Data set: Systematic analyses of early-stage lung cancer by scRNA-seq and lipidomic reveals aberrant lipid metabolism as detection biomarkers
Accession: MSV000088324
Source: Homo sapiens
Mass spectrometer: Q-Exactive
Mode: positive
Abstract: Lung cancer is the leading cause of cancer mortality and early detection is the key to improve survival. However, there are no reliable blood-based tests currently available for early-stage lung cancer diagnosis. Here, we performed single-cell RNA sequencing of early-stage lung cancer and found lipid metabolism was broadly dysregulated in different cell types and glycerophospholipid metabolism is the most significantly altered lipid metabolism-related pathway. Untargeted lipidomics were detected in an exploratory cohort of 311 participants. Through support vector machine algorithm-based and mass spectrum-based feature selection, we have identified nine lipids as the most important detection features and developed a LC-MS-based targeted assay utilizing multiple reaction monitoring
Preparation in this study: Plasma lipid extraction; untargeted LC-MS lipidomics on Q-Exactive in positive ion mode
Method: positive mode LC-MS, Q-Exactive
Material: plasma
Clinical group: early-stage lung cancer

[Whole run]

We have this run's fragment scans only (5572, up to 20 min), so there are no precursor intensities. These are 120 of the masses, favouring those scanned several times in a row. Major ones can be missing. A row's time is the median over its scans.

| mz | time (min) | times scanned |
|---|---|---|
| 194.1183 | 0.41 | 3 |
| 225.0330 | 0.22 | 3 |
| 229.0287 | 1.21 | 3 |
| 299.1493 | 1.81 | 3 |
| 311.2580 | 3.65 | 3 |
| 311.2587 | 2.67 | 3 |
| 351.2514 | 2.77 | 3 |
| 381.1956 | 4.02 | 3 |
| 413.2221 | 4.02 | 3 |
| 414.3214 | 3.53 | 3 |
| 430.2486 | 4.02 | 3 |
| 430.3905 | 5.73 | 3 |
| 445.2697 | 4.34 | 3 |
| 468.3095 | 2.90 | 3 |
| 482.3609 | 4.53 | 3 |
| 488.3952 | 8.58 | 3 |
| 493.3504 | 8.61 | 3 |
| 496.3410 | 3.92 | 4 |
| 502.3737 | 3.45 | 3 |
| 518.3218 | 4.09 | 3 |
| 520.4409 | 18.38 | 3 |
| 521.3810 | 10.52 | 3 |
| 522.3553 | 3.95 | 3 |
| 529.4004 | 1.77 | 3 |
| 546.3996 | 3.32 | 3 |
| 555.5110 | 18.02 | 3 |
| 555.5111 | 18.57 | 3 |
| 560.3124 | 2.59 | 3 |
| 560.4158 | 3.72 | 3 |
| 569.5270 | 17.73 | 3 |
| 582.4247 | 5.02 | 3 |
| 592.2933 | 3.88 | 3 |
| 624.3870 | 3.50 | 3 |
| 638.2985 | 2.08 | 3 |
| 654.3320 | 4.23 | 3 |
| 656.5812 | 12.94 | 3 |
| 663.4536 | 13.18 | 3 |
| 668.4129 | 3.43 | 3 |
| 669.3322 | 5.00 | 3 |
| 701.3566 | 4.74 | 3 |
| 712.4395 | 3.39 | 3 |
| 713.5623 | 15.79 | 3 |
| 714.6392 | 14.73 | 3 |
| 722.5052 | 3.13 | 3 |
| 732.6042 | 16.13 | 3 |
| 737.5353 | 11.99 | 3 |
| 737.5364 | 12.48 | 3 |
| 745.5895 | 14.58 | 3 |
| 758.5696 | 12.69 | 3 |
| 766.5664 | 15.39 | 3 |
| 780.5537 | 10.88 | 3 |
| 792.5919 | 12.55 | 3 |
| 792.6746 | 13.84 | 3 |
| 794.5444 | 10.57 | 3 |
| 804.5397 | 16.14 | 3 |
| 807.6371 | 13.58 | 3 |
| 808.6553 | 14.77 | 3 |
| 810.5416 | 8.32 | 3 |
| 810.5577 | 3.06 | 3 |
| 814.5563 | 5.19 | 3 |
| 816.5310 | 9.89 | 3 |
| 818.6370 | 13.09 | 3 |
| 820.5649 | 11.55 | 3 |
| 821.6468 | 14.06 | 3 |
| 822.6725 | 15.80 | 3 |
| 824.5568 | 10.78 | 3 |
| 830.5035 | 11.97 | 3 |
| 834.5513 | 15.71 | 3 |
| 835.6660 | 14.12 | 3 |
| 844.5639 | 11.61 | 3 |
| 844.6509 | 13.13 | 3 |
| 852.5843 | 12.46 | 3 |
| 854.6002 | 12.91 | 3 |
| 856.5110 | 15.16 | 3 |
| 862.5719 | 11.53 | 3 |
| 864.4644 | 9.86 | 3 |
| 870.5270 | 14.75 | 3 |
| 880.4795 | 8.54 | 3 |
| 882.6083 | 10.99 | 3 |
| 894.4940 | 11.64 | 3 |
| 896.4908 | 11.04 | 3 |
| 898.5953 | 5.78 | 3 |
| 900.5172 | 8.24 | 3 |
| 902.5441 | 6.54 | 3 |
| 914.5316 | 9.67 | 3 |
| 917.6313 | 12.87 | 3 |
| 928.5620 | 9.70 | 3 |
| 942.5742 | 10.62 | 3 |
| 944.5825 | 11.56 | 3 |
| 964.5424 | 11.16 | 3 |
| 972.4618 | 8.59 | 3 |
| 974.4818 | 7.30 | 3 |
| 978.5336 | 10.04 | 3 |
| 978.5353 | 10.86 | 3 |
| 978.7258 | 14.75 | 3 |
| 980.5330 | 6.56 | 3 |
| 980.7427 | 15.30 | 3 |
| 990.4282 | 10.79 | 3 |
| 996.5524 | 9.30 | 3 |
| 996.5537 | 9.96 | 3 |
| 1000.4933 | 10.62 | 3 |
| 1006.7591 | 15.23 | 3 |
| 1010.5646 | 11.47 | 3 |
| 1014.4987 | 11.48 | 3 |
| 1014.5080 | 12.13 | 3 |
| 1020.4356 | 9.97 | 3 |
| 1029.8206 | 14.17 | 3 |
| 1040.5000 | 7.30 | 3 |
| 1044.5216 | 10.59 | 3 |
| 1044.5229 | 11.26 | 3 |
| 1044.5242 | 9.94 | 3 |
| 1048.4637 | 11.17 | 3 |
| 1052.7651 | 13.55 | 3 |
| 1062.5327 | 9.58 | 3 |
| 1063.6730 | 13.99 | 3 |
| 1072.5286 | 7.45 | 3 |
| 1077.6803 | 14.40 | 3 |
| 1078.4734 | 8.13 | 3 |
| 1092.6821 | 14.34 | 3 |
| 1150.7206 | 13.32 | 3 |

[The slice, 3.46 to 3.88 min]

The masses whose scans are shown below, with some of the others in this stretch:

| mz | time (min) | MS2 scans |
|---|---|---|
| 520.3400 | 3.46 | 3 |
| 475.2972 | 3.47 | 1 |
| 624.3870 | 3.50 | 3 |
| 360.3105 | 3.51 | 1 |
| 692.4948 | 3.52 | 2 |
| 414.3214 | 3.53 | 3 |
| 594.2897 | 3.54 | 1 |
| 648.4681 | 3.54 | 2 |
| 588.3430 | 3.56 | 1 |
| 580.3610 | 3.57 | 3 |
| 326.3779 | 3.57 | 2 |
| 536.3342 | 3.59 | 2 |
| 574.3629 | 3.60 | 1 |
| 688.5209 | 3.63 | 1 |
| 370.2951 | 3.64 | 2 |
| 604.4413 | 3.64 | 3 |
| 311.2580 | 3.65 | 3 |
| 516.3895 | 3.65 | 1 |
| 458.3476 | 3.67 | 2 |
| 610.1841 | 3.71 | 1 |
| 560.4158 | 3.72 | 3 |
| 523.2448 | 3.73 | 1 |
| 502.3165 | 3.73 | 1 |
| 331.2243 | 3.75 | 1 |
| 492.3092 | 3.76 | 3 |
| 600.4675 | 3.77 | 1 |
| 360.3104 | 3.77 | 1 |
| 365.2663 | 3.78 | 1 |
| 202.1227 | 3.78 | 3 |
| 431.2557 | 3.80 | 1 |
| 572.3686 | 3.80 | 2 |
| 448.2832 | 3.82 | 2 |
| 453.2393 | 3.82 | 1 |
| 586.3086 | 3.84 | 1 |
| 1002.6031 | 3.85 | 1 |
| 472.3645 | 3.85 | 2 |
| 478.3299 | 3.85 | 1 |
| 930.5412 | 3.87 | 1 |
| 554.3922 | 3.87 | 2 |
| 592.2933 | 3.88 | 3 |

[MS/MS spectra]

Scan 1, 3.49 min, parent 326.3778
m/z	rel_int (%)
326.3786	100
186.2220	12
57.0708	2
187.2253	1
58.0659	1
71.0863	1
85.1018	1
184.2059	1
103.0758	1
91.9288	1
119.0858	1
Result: [M]+ of C22H48N: Didecyl-dimethylammonium, CCCCCCCCCC[N+](C)(C)CCCCCCCCCC, or an isomer much like it.
Peak assignments: m/z 326.3786 C22H48N+ precursor | m/z 186.2220 C12H28N+ | m/z 184.2059 C12H26N+ | m/z 85.1018 C6H13+ | m/z 71.0863 C5H11+ | m/z 58.0659 C3H8N+ | m/z 57.0708 C4H9+

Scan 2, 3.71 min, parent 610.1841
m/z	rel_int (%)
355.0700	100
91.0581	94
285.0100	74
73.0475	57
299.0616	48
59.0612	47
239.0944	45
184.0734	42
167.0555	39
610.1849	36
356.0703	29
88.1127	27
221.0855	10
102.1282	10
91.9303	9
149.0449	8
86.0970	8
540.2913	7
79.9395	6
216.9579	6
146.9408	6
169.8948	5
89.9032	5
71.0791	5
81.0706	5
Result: Likely siloxane background ion.

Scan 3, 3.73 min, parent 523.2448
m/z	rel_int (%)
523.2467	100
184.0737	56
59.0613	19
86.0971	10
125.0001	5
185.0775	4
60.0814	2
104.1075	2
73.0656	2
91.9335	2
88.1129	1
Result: Low-mass fragments fit 86.0971 C5H12N+, 59.0613 C2H7N2+.

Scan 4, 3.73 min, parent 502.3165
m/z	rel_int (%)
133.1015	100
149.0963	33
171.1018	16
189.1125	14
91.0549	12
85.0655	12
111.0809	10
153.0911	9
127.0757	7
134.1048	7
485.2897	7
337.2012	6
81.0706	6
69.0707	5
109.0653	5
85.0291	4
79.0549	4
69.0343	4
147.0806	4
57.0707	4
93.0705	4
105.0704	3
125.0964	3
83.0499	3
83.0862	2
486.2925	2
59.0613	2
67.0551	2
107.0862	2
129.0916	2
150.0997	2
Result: C29H40O6, [M+NH4]+: C(O)(CO)C1OC(c2ccc(CCC)cc2)OC2C(CCC)OC(c3ccc(CCC)cc3)OC12 or an isomer (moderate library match).
Peak assignments: m/z 485.2897 C29H41O6+ | m/z 189.1125 C9H17O4+ | m/z 171.1018 C9H15O3+ | m/z 153.0911 C9H13O2+ | m/z 149.0963 C10H13O+ | m/z 147.0806 C10H11O+ | m/z 133.1015 C10H13+ | m/z 109.0653 C7H9O+ | m/z 105.0704 C8H9+ | m/z 91.0549 C7H7+ | m/z 85.0655 C5H9O+ | m/z 79.0549 C6H7+

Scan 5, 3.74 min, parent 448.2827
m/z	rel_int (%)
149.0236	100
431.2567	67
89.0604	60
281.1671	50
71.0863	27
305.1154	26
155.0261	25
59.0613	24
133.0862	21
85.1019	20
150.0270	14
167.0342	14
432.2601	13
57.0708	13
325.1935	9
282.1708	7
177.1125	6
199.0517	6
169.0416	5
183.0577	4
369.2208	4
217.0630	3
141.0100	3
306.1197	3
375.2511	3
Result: Neutral losses: NH3 to 431.2567. Low-mass fragments fit 89.0604 C4H9O2+, 85.1019 C6H13+, 71.0863 C5H11+, 59.0613 C2H7N2+, 57.0708 C4H9+.

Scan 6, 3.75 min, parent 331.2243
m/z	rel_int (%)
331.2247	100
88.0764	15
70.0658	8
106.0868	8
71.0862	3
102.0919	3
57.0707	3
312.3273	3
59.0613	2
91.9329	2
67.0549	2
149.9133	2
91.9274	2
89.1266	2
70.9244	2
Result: Tentative composition C16H31N2O5+. The call may need more than this one scan.
Peak assignments: m/z 331.2247 C16H31N2O5+ precursor | m/z 106.0868 C4H12NO2+ | m/z 102.0919 C5H12NO+ | m/z 88.0764 C4H10NO+ | m/z 71.0862 C5H11+ | m/z 70.0658 C4H8N+ | m/z 67.0549 C5H7+ | m/z 59.0613 C2H7N2+ | m/z 57.0707 C4H9+
Possible structures for C16H30N2O5 [M+H]+ (probability): CCCCCCCCCC(O)CC(=O)NCC(=O)NCC(=O)O (in silico): 11% | something else: 89%

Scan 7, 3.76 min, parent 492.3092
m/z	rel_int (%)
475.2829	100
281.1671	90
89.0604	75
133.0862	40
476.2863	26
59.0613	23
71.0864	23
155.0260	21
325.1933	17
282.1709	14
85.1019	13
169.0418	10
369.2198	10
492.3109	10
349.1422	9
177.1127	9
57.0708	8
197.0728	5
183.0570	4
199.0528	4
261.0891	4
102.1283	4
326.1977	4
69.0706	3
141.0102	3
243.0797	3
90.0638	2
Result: Ranked ion formulas (unconfirmed): C23H46N3O6S+ 0.21. Neutral losses: NH3 to 475.2829. Low-mass fragments fit 89.0604 C4H9O2+, 85.1019 C6H13+, 71.0864 C5H11+, 59.0613 C2H7N2+, 57.0708 C4H9+.

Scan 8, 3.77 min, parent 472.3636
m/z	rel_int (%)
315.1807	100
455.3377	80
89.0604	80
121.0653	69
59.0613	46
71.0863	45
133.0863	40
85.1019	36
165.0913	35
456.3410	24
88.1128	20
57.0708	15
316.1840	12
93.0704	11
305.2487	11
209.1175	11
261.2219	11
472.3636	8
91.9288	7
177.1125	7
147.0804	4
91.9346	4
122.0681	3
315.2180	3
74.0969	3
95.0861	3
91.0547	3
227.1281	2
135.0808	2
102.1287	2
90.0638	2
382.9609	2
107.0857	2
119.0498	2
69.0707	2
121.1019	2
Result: Tentative composition C26H50NO6+.
Peak assignments: m/z 472.3636 C26H50NO6+ precursor | m/z 455.3377 C26H47O6+ | m/z 315.1807 C16H27O6+ | m/z 209.1175 C12H17O3+ | m/z 165.0913 C10H13O2+ | m/z 147.0804 C10H11O+ | m/z 121.0653 C8H9O+ | m/z 93.0704 C7H9+ | m/z 85.1019 C6H13+ | m/z 71.0863 C5H11+ | m/z 57.0708 C4H9+

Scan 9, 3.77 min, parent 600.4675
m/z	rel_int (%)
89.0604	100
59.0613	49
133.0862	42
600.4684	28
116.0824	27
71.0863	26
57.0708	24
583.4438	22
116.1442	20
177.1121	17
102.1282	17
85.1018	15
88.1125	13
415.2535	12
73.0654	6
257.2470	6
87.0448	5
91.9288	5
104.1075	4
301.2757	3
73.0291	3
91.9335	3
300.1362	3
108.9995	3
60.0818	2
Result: Likely Polidocanol, CCCCCCCCCCCCOCCOCCOCCOCCOCCOCCOCCOCCOCCO or a close isomer (C30H62O10, [M+NH4]+).
Peak assignments: m/z 600.4684 C30H66NO10+ precursor | m/z 583.4438 C30H63O10+ | m/z 415.2535 C18H39O10+ | m/z 257.2470 C16H33O2+ | m/z 177.1121 C8H17O4+ | m/z 133.0862 C6H13O3+ | m/z 89.0604 C4H9O2+ | m/z 87.0448 C4H7O2+ | m/z 85.1018 C6H13+ | m/z 73.0654 C4H9O+ | m/z 71.0863 C5H11+ | m/z 57.0708 C4H9+

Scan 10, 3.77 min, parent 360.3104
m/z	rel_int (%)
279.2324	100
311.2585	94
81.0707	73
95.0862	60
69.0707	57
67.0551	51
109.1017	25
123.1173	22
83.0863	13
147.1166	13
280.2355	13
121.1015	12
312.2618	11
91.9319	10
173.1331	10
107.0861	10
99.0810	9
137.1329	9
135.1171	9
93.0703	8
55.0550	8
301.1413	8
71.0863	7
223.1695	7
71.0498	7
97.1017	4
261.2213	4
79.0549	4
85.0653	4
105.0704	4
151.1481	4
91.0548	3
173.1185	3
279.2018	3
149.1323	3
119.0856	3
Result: Tentative composition C20H42NO4+.
Peak assignments: m/z 311.2585 C19H35O3+ | m/z 279.2324 C18H31O2+ | m/z 173.1331 C13H17+ | m/z 147.1166 C11H15+ | m/z 137.1329 C10H17+ | m/z 135.1171 C10H15+ | m/z 123.1173 C9H15+ | m/z 121.1015 C9H13+ | m/z 109.1017 C8H13+ | m/z 107.0861 C8H11+ | m/z 99.0810 C6H11O+ | m/z 97.1017 C7H13+ | m/z 95.0862 C7H11+ | m/z 93.0703 C7H9+ | m/z 83.0863 C6H11+ | m/z 81.0707 C6H9+ | m/z 71.0863 C5H11+ | m/z 71.0498 C4H7O+ | m/z 69.0707 C5H9+ | m/z 67.0551 C5H7+ | m/z 55.0550 C4H7+

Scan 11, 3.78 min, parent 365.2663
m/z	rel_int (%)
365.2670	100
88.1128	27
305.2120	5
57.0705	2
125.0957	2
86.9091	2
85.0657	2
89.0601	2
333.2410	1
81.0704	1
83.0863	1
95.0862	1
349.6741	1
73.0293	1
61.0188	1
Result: Low-mass fragments fit 89.0601 C4H9O2+, 88.1128 C5H14N+, 85.0657 C5H9O+, 83.0863 C6H11+, 81.0704 C6H9+, 57.0705 C4H9+.

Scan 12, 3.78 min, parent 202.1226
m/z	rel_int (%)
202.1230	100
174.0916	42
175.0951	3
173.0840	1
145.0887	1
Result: Tentatively 6-ethoxy-2,4-dimethylquinoline, CCOc1ccc2nc(C)cc(C)c2c1 (C13H15NO, [M+H]+). Class: Quinolines and derivatives.
Peak assignments: m/z 202.1230 C13H16NO+ precursor | m/z 174.0916 C11H12NO+
Possible structures for C13H15NO [M+H]+ (probability): 6-ethoxy-2,4-dimethylquinoline, CCOc1ccc2nc(C)cc(C)c2c1: 67% | something else: 33%

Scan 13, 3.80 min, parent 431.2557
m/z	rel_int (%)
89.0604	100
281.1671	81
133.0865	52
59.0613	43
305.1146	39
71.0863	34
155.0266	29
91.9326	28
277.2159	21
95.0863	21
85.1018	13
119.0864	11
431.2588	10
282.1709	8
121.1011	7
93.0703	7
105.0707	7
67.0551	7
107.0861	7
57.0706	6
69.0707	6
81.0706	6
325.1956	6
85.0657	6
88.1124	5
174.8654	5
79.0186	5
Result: Low-mass fragments fit 121.1011 C9H13+, 119.0864 C9H11+, 107.0861 C8H11+, 105.0707 C8H9+, 95.0863 C7H11+, 93.0703 C7H9+, 89.0604 C4H9O2+, 88.1124 C5H14N+, 85.1018 C6H13+, 85.0657 C5H9O+, 81.0706 C6H9+, 71.0863 C5H11+, 69.0707 C5H9+, 67.0551 C5H7+, 59.0613 C2H7N2+, 57.0706 C4H9+.

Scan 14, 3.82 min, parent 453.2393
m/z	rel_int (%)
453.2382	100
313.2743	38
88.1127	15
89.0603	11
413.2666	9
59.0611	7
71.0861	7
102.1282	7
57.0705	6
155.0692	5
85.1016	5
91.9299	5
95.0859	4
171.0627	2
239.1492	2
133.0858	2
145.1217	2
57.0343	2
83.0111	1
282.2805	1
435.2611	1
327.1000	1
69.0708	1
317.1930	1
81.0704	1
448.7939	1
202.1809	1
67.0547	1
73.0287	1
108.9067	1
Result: Low-mass fragments fit 102.1282 C6H16N+, 95.0859 C7H11+, 89.0603 C4H9O2+, 88.1127 C5H14N+, 85.1016 C6H13+, 71.0861 C5H11+, 59.0611 C2H7N2+, 57.0705 C4H9+.

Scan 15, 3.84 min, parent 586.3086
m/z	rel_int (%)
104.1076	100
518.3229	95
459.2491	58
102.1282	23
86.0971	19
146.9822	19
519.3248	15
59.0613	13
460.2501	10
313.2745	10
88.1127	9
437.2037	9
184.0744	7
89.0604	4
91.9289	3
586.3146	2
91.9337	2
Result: Low-mass fragments fit 104.1076 C5H14NO+, 102.1282 C6H16N+, 88.1127 C5H14N+, 86.0971 C5H12N+, 59.0613 C2H7N2+.

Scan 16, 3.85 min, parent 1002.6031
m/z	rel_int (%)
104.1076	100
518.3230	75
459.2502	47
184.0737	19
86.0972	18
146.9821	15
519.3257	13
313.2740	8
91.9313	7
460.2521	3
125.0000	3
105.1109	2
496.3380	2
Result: Low-mass fragments fit 104.1076 C5H14NO+, 86.0972 C5H12N+.

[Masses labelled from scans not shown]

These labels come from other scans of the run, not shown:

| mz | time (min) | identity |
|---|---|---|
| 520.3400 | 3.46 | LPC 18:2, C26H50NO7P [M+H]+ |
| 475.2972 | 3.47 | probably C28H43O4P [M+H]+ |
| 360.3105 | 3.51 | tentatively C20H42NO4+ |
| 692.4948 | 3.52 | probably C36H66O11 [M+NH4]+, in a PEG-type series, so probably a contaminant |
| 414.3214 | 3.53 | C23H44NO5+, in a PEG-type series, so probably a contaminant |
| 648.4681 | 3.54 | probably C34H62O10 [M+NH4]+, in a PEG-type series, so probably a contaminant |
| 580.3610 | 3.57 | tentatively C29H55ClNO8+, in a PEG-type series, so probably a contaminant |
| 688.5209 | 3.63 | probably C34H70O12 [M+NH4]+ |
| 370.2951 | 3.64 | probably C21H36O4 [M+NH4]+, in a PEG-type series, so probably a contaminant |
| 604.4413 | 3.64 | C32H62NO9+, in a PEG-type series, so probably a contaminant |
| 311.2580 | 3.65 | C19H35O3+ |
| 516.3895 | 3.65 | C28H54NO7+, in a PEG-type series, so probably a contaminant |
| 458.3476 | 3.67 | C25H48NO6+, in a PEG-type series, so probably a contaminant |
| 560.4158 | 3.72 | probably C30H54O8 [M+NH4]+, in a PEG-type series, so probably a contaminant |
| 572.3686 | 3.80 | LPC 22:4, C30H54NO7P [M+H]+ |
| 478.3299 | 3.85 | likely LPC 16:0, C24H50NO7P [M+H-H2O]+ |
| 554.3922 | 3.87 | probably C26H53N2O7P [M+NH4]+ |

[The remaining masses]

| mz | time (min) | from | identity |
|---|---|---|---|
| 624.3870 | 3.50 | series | likely a PEG-type polymer or detergent, one of a series with steps of C2H4O |
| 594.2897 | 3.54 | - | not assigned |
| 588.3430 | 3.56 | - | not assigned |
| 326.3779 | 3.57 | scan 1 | Didecyl-dimethylammonium or an isomer, C22H48N [M]+, usually a lab contaminant |
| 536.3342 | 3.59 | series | likely a PEG-type polymer or detergent, one of a series with steps of C2H4O |
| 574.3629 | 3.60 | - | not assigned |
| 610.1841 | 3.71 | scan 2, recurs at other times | probably a siloxane background ion (perhaps background, or a peak's tail) |
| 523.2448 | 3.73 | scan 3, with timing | probably [M+K]+ of the molecule that gives 502.3165 (C29H40O6) |
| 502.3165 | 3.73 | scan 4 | tentatively CCCc1ccc(C2OC(C(O)CO)C3OC(c4ccc(CCC)cc4)OC(CCC)C3O2)cc1 or an isomer, C29H40O6 [M+NH4]+ |
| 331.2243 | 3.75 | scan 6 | tentatively C16H31N2O5+ |
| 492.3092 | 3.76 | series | likely a PEG-type polymer or detergent, one of a series with steps of C2H4O |
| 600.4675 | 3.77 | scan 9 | likely Polidocanol or an isomer, C30H62O10 [M+NH4]+, usually a lab contaminant |
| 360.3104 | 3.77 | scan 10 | tentatively C20H42NO4+ |
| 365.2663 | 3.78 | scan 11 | not assigned |
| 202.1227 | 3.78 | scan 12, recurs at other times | tentatively 6-ethoxy-2,4-dimethylquinoline, C13H15NO [M+H]+ (perhaps background, or a peak's tail) |
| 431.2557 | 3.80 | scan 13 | not assigned |
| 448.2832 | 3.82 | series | likely a PEG-type polymer or detergent, one of a series with steps of C2H4O |
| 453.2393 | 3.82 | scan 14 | not assigned |
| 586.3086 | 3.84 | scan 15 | not assigned |
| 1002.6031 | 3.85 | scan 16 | not assigned |
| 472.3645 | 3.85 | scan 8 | tentatively C26H50NO6+, in a PEG-type series, so probably a contaminant |
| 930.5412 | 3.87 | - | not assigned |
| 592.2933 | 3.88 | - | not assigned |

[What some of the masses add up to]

- At 3.73 min, 2 masses probably come from one molecule, tentatively CCCc1ccc(C2OC(C(O)CO)C3OC(c4ccc(CCC)cc4)OC(CCC)C3O2)cc1 or an isomer (C29H40O6): 502.3165 [M+NH4]+ and 523.2448 [M+K]+.